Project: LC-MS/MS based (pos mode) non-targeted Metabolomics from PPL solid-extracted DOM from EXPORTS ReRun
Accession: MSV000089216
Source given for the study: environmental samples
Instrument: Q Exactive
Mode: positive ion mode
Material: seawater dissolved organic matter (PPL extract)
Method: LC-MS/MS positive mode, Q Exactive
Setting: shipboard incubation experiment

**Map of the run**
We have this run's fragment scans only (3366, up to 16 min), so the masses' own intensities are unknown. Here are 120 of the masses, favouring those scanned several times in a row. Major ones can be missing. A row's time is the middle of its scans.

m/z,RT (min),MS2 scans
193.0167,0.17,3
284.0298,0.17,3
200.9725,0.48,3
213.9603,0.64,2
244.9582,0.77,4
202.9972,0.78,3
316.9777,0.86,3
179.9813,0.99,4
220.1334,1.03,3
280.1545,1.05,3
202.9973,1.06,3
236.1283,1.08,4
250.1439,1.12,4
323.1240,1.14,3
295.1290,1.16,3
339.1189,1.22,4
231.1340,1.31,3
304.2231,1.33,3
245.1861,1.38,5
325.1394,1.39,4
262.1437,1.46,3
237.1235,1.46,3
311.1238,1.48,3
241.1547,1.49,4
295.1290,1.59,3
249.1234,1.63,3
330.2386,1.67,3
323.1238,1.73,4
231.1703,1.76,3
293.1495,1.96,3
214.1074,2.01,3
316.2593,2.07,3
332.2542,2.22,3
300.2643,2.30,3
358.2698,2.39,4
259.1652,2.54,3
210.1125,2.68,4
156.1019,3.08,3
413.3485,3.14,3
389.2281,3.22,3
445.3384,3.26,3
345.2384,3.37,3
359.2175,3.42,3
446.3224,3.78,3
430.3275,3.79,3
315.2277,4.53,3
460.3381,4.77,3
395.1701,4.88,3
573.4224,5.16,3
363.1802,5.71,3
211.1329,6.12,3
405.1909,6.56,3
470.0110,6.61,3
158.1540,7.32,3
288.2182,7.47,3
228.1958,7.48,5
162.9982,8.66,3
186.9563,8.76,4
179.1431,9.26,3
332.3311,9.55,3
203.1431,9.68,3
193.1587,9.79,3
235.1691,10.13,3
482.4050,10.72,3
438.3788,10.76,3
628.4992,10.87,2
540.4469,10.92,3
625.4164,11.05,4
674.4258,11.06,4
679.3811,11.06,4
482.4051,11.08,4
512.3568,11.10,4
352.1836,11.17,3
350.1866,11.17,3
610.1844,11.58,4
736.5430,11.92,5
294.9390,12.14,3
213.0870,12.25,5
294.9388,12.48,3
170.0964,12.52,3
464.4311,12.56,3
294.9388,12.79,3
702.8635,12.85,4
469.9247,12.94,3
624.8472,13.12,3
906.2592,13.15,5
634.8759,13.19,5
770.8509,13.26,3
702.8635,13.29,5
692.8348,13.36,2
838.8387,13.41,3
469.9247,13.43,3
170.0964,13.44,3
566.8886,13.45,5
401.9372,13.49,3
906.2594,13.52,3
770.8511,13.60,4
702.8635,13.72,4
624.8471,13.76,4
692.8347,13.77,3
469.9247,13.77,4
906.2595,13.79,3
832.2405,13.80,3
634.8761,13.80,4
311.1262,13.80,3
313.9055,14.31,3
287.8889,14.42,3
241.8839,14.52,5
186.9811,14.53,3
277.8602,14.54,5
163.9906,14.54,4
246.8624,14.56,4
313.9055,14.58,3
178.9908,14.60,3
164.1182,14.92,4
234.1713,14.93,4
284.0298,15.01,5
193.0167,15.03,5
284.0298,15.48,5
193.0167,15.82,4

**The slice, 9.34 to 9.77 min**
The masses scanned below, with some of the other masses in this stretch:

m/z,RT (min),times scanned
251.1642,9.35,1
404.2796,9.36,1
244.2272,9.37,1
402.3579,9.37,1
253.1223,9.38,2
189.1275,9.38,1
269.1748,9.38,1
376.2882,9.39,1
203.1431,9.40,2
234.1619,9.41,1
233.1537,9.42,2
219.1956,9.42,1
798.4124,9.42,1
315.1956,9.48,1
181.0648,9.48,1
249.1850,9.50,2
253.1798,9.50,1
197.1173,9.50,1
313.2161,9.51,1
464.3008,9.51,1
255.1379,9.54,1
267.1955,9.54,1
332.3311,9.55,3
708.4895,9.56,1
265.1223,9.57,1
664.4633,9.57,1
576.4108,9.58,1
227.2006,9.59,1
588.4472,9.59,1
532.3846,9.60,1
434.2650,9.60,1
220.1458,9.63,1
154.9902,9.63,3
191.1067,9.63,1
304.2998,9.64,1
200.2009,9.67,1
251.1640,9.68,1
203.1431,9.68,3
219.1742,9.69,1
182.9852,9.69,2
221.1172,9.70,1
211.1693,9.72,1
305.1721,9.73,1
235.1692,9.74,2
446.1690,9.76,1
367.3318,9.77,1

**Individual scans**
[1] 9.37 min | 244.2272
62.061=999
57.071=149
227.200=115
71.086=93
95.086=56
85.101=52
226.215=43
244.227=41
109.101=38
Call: N-lauroylethanolamine, CCCCCCCCCCCC(=O)NCCO or a close isomer (C14H29NO2, [M+H]+). (p = 0.93). Class: Organonitrogen compounds.
Peaks: 57.071 = C4H9+; 62.061 = C2H8NO+; 71.086 = C5H11+; 85.101 = C6H13+; 95.086 = C7H11+; 227.200 = C14H27O2+ (NH3 lost); 244.227 = C14H30NO2+ precursor

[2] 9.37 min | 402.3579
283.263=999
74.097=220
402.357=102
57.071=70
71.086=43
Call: Ion formula C23H48NO4+; adduct and structure open. (p = 0.99).
Structure candidates for C23H48NO4 [M]+, most likely first: 2-hexadecanoyloxyethyl-bis(2-hydroxyethyl)-methylazanium, CCCCCCCCCCCCCCCC(=O)OCC[N+](C)(CCO)CCO: 37%; none of these: 63%
Peaks: 57.071 = C4H9+; 71.086 = C5H11+; 74.097 = C4H12N+; 283.263 = C18H35O2+; 402.357 = C23H48NO4+ precursor

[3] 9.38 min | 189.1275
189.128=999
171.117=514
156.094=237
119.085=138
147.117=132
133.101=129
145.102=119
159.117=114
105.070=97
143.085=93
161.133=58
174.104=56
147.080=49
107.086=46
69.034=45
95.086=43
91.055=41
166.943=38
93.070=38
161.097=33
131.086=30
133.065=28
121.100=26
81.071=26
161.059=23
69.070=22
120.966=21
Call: Ion formula C13H17O+; adduct and structure open. (p = 1.00).
Peaks: 69.034 = C4H5O+; 69.070 = C5H9+; 81.071 = C6H9+; 91.055 = C7H7+ (C6H10O lost); 93.070 = C7H9+ (C6H8O lost); 95.086 = C7H11+ (C6H6O lost); 105.070 = C8H9+ (C5H8O lost); 107.086 = C8H11+ (C5H6O lost); 119.085 = C9H11+ (C4H6O lost); 131.086 = C10H11+ (C3H6O lost); 133.065 = C9H9O+ (C4H8 lost); 133.101 = C10H13+ (C3H4O lost); 143.085 = C11H11+ (C2H6O lost); 145.102 = C11H13+ (C2H4O lost); 147.080 = C10H11O+ (C3H6 lost); 147.117 = C11H15+ (C2H2O lost); 156.094 = C12H12+•; 159.117 = C12H15+ (CH2O lost); 161.097 = C11H13O+ (C2H4 lost); 161.133 = C12H17+ (CO lost); 171.117 = C13H15+ (H2O lost); 174.104 = C12H14O+•; 189.128 = C13H17O+ precursor

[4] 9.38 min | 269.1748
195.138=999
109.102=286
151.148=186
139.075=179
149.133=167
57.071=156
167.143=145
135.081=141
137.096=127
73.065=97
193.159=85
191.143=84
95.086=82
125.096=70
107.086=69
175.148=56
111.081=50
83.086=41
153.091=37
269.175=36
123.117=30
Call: C15H25O4+; most likely C15H24O4 as [M+H]+. No structure assigned. (p = 0.91).
Peaks: 57.071 = C4H9+; 73.065 = C4H9O+; 83.086 = C6H11+; 95.086 = C7H11+; 107.086 = C8H11+; 109.102 = C8H13+; 111.081 = C7H11O+; 125.096 = C8H13O+; 135.081 = C9H11O+; 137.096 = C9H13O+; 139.075 = C8H11O2+; 149.133 = C11H17+; 151.148 = C11H19+; 167.143 = C11H19O+; 175.148 = C13H19+ (C2H6O4 lost); 191.143 = C13H19O+ (C2H6O3 lost); 193.159 = C13H21O+ (C2H4O3 lost); 195.138 = C12H19O2+ (C3H6O2 lost); 269.175 = C15H25O4+ precursor

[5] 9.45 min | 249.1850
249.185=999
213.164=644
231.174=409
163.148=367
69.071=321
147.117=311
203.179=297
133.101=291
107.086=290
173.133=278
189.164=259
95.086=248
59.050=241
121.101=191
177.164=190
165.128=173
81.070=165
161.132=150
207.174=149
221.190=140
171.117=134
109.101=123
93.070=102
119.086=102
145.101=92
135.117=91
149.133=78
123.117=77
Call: Ion formula C16H25O2+; adduct and structure open. (p = 1.00).
Peaks: 59.050 = C3H7O+; 69.071 = C5H9+; 81.070 = C6H9+; 93.070 = C7H9+; 95.086 = C7H11+; 107.086 = C8H11+; 109.101 = C8H13+; 119.086 = C9H11+; 121.101 = C9H13+; 123.117 = C9H15+; 133.101 = C10H13+; 135.117 = C10H15+; 145.101 = C11H13+; 147.117 = C11H15+; 149.133 = C11H17+; 161.132 = C12H17+ (C4H8O2 lost); 163.148 = C12H19+ (C4H6O2 lost); 165.128 = C11H17O+ (C5H8O lost); 171.117 = C13H15+; 173.133 = C13H17+ (C3H8O2 lost); 177.164 = C13H21+ (C3H4O2 lost); 189.164 = C14H21+ (C2H4O2 lost); 203.179 = C15H23+ (CH2O2 lost); 207.174 = C14H23O+ (C2H2O lost); 213.164 = C16H21+ (2 H2O lost); 221.190 = C15H25O+ (CO lost); 231.174 = C16H23O+ (H2O lost); 249.185 = C16H25O2+ precursor

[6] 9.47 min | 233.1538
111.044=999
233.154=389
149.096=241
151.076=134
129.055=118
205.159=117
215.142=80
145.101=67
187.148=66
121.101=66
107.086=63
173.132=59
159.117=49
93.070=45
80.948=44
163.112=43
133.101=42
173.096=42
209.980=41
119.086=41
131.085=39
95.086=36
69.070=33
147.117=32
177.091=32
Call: Ion formula C15H21O2+; adduct and structure open. (p = 1.00).
Peaks: 93.070 = C7H9+; 107.086 = C8H11+; 111.044 = C6H7O2+; 119.086 = C9H11+; 121.101 = C9H13+; 133.101 = C10H13+; 145.101 = C11H13+ (C4H8O2 lost); 149.096 = C10H13O+ (C5H8O lost); 151.076 = C9H11O2+ (C6H10 lost); 159.117 = C12H15+ (C3H6O2 lost); 163.112 = C11H15O+ (C4H6O lost); 173.096 = C12H13O+ (C3H8O lost); 173.132 = C13H17+ (C2H4O2 lost); 187.148 = C14H19+ (CH2O2 lost); 205.159 = C14H21O+ (CO lost); 233.154 = C15H21O2+ precursor

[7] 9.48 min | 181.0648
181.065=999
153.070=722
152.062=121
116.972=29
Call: Ion formula C13H9O+; adduct and structure open. (p = 1.00).
Peaks: 152.062 = C12H8+•; 153.070 = C12H9+ (CO lost); 181.065 = C13H9O+ precursor

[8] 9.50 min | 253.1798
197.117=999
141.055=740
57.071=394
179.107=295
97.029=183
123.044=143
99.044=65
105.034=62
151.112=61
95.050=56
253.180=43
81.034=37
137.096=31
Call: C15H25O3+; most likely C15H24O3 as [M+H]+. No structure assigned. (p = 0.95).
Structure candidates for C15H24O3 [M+H]+, most likely first: 5,7-ditert-butyl-8-oxabicyclo[3.2.1]octane-3,6-dione, CC(C)(C)C1C(=O)C2(C(C)(C)C)CC(=O)CC1O2: 9%; CC(C)(C)CC(=O)C=CC=CC(=O)OC(C)(C)C (in silico): 4%; none of these: 87%
Peaks: 57.071 = C4H9+; 95.050 = C6H7O+; 97.029 = C5H5O2+; 99.044 = C5H7O2+; 105.034 = C7H5O+; 123.044 = C7H7O2+; 141.055 = C7H9O3+; 151.112 = C10H15O+; 179.107 = C11H15O2+ (C4H10O lost); 197.117 = C11H17O3+ (C4H8 lost); 253.180 = C15H25O3+ precursor

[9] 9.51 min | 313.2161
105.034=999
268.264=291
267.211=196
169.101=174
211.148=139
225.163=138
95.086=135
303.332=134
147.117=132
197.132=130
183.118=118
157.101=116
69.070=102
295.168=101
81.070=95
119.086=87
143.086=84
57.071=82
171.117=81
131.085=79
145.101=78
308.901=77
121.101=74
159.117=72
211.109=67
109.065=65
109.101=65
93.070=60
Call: Ion formula C21H29O2+; adduct and structure open. (p = 1.00).
Peaks: 57.071 = C4H9+; 69.070 = C5H9+; 81.070 = C6H9+; 93.070 = C7H9+; 95.086 = C7H11+; 105.034 = C7H5O+; 109.065 = C7H9O+; 109.101 = C8H13+; 119.086 = C9H11+; 121.101 = C9H13+; 131.085 = C10H11+; 143.086 = C11H11+; 145.101 = C11H13+; 147.117 = C11H15+; 157.101 = C12H13+; 159.117 = C12H15+; 169.101 = C13H13+; 171.117 = C13H15+; 183.118 = C14H15+; 267.211 = C20H27+ (CH2O2 lost)

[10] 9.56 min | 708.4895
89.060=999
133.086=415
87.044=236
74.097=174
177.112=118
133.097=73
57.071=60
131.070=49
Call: Tentatively Octoxynol-11, CC(C)(C)CC(C)(C)c1ccc(OCCOCCOCCOCCOCCOCCOCCOCCOCCOCCOCCO)cc1 (C36H66O12, [M+NH4]+). (p = 0.63). Class: Benzene and substituted derivatives.
Structure candidates for C36H66O12 [M+NH4]+, most likely first: Octoxynol-11, CC(C)(C)CC(C)(C)c1ccc(OCCOCCOCCOCCOCCOCCOCCOCCOCCOCCOCCO)cc1: 63%; none of these: 37%
Peaks: 57.071 = C4H9+; 87.044 = C4H7O2+; 89.060 = C4H9O2+; 131.070 = C6H11O3+; 133.086 = C6H13O3+; 177.112 = C8H17O4+

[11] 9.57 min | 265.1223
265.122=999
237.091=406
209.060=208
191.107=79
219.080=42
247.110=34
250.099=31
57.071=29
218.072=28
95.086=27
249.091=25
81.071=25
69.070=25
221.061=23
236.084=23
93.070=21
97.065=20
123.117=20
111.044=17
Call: Ion formula C18H17O2+; adduct and structure open. (p = 0.99).
Peaks: 57.071 = C4H9+; 69.070 = C5H9+; 81.071 = C6H9+; 93.070 = C7H9+; 95.086 = C7H11+; 97.065 = C6H9O+; 111.044 = C6H7O2+; 209.060 = C14H9O2+ (C4H8 lost); 219.080 = C16H11O+ (C2H6O lost); 221.061 = C15H9O2+ (C3H8 lost); 237.091 = C16H13O2+ (C2H4 lost); 249.091 = C17H13O2+ (CH4 lost); 265.122 = C18H17O2+ precursor

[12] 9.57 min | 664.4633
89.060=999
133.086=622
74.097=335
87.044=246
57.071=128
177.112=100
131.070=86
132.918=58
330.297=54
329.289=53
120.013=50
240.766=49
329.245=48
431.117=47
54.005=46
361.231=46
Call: Ion formula C34H66NO11+; adduct and structure open. (p = 0.99). Class: Benzene and substituted derivatives.
Peaks: 57.071 = C4H9+; 87.044 = C4H7O2+; 89.060 = C4H9O2+; 131.070 = C6H11O3+; 133.086 = C6H13O3+; 177.112 = C8H17O4+

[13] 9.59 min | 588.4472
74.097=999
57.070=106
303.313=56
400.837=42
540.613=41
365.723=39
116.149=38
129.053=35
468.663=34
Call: By mass alone: 74.097 C4H12N+, 57.070 C4H9+.

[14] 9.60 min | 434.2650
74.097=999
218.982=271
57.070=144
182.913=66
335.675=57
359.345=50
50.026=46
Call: Candidate ion formulas, none certain: C23H36N3O5+, score 0.09. By mass alone: 74.097 C4H12N+, 57.070 C4H9+.

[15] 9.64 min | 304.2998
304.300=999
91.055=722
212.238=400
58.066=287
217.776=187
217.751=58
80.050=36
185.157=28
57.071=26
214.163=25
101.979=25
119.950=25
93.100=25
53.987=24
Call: Benzododecinium, CCCCCCCCCCCC[N+](C)(C)Cc1ccccc1 or a close isomer (C21H38N, [M]+). (p = 0.94). Class: Benzene and substituted derivatives.
Peaks: 58.066 = C3H8N+; 80.050 = C5H6N+; 91.055 = C7H7+; 212.238 = C14H30N+ (C7H8 lost); 304.300 = C21H38N+ precursor

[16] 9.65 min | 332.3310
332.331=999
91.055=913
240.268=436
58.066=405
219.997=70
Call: [M]+ of C23H42N; probably Benzyl-dimethyl-tetradecylammonium, CCCCCCCCCCCCCC[N+](C)(C)Cc1ccccc1 or a near isomer. (p = 0.80). Class: Benzene and substituted derivatives.
Peaks: 58.066 = C3H8N+; 91.055 = C7H7+; 240.268 = C16H34N+ (C7H8 lost); 332.331 = C23H42N+ precursor

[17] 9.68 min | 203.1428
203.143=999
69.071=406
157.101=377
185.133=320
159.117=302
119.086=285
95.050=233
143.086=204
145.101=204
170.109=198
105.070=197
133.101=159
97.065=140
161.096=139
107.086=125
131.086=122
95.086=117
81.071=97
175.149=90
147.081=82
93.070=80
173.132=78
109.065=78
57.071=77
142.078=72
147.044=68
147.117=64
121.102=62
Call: Ion formula C14H19O+; adduct and structure open. (p = 1.00).
Peaks: 57.071 = C4H9+; 69.071 = C5H9+; 81.071 = C6H9+; 93.070 = C7H9+; 95.050 = C6H7O+; 95.086 = C7H11+; 97.065 = C6H9O+; 105.070 = C8H9+ (C6H10O lost); 107.086 = C8H11+ (C6H8O lost); 109.065 = C7H9O+ (C7H10 lost); 119.086 = C9H11+ (C5H8O lost); 121.102 = C9H13+ (C5H6O lost); 131.086 = C10H11+ (C4H8O lost); 133.101 = C10H13+ (C4H6O lost); 142.078 = C11H10+•; 143.086 = C11H11+ (C3H8O lost); 145.101 = C11H13+ (C3H6O lost); 147.081 = C10H11O+ (C4H8 lost); 147.117 = C11H15+ (C3H4O lost); 157.101 = C12H13+ (C2H6O lost); 159.117 = C12H15+ (C2H4O lost); 161.096 = C11H13O+ (C3H6 lost); 170.109 = C13H14+•; 173.132 = C13H17+ (CH2O lost); 175.149 = C13H19+ (CO lost); 185.133 = C14H17+ (H2O lost); 203.143 = C14H19O+ precursor

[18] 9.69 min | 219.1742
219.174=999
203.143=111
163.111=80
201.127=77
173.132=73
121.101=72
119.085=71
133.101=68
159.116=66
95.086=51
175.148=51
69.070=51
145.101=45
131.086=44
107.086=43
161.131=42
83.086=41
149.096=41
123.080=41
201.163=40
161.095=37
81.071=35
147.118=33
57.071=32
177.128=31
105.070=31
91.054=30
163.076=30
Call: Ion formula C15H23O+; adduct and structure open. (p = 1.00).
Peaks: 57.071 = C4H9+; 69.070 = C5H9+; 81.071 = C6H9+; 83.086 = C6H11+; 91.054 = C7H7+; 95.086 = C7H11+; 105.070 = C8H9+; 107.086 = C8H11+; 119.085 = C9H11+; 121.101 = C9H13+ (C6H10O lost); 123.080 = C8H11O+ (C7H12 lost); 131.086 = C10H11+ (C5H12O lost); 133.101 = C10H13+ (C5H10O lost); 145.101 = C11H13+ (C4H10O lost); 147.118 = C11H15+ (C4H8O lost); 149.096 = C10H13O+ (C5H10 lost); 159.116 = C12H15+ (C3H8O lost); 163.111 = C11H15O+ (C4H8 lost); 173.132 = C13H17+ (C2H6O lost); 175.148 = C13H19+ (C2H4O lost); 177.128 = C12H17O+ (C3H6 lost); 203.143 = C14H19O+ (CH4 lost); 219.174 = C15H23O+ precursor

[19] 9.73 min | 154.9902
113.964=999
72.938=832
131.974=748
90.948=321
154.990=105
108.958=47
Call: Likely inorganic or metal-containing ion. (p = 0.80)

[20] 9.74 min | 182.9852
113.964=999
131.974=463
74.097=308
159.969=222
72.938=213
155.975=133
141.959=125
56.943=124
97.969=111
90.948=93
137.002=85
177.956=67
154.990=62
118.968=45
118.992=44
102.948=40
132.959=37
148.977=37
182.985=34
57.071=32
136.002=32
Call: Likely inorganic or metal-containing ion. (p = 0.80)

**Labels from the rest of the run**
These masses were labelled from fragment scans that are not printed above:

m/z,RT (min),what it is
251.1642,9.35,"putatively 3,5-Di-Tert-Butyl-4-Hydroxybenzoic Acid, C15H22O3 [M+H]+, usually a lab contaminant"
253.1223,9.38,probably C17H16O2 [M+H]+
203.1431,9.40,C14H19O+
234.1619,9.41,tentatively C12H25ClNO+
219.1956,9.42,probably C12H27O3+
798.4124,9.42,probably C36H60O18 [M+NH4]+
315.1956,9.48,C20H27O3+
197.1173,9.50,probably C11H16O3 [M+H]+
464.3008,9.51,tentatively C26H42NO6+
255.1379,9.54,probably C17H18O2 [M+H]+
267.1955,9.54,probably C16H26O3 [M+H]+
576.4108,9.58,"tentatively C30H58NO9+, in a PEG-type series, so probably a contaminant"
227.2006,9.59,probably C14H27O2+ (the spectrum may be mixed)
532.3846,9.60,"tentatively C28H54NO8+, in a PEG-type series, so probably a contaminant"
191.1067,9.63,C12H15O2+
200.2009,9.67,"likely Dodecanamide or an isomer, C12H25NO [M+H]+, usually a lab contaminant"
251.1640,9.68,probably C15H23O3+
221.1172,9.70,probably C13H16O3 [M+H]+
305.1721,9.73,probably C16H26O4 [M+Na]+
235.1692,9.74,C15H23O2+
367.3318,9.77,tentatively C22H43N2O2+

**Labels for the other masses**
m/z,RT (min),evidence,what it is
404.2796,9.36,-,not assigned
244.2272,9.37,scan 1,"N-lauroylethanolamine or an isomer, C14H29NO2 [M+H]+"
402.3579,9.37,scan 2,C23H48NO4+
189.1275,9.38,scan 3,C13H17O+
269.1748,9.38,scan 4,probably C15H24O4 [M+H]+
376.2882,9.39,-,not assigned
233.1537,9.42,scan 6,C15H21O2+
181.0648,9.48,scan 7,C13H9O+
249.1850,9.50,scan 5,C16H25O2+
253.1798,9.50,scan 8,probably C15H24O3 [M+H]+
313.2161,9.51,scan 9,C21H29O2+
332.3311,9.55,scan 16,"likely Benzyl-dimethyl-tetradecylammonium or an isomer, C23H42N [M]+, usually a lab contaminant"
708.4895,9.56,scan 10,"tentatively Octoxynol-11, C36H66O12 [M+NH4]+, usually a lab contaminant"
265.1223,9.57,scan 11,C18H17O2+
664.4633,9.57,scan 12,"C34H66NO11+, in a PEG-type series, so probably a contaminant"
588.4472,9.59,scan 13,not assigned
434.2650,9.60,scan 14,not assigned
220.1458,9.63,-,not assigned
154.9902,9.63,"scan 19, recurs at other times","probably an inorganic or metal-containing ion (perhaps background, or a peak's tail)"
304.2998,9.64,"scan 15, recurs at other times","Benzododecinium or an isomer, C21H38N [M]+, usually a lab contaminant (perhaps background, or a peak's tail)"
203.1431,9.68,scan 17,C14H19O+
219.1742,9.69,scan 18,C15H23O+
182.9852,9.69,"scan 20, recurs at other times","probably an inorganic or metal-containing ion (perhaps background, or a peak's tail)"
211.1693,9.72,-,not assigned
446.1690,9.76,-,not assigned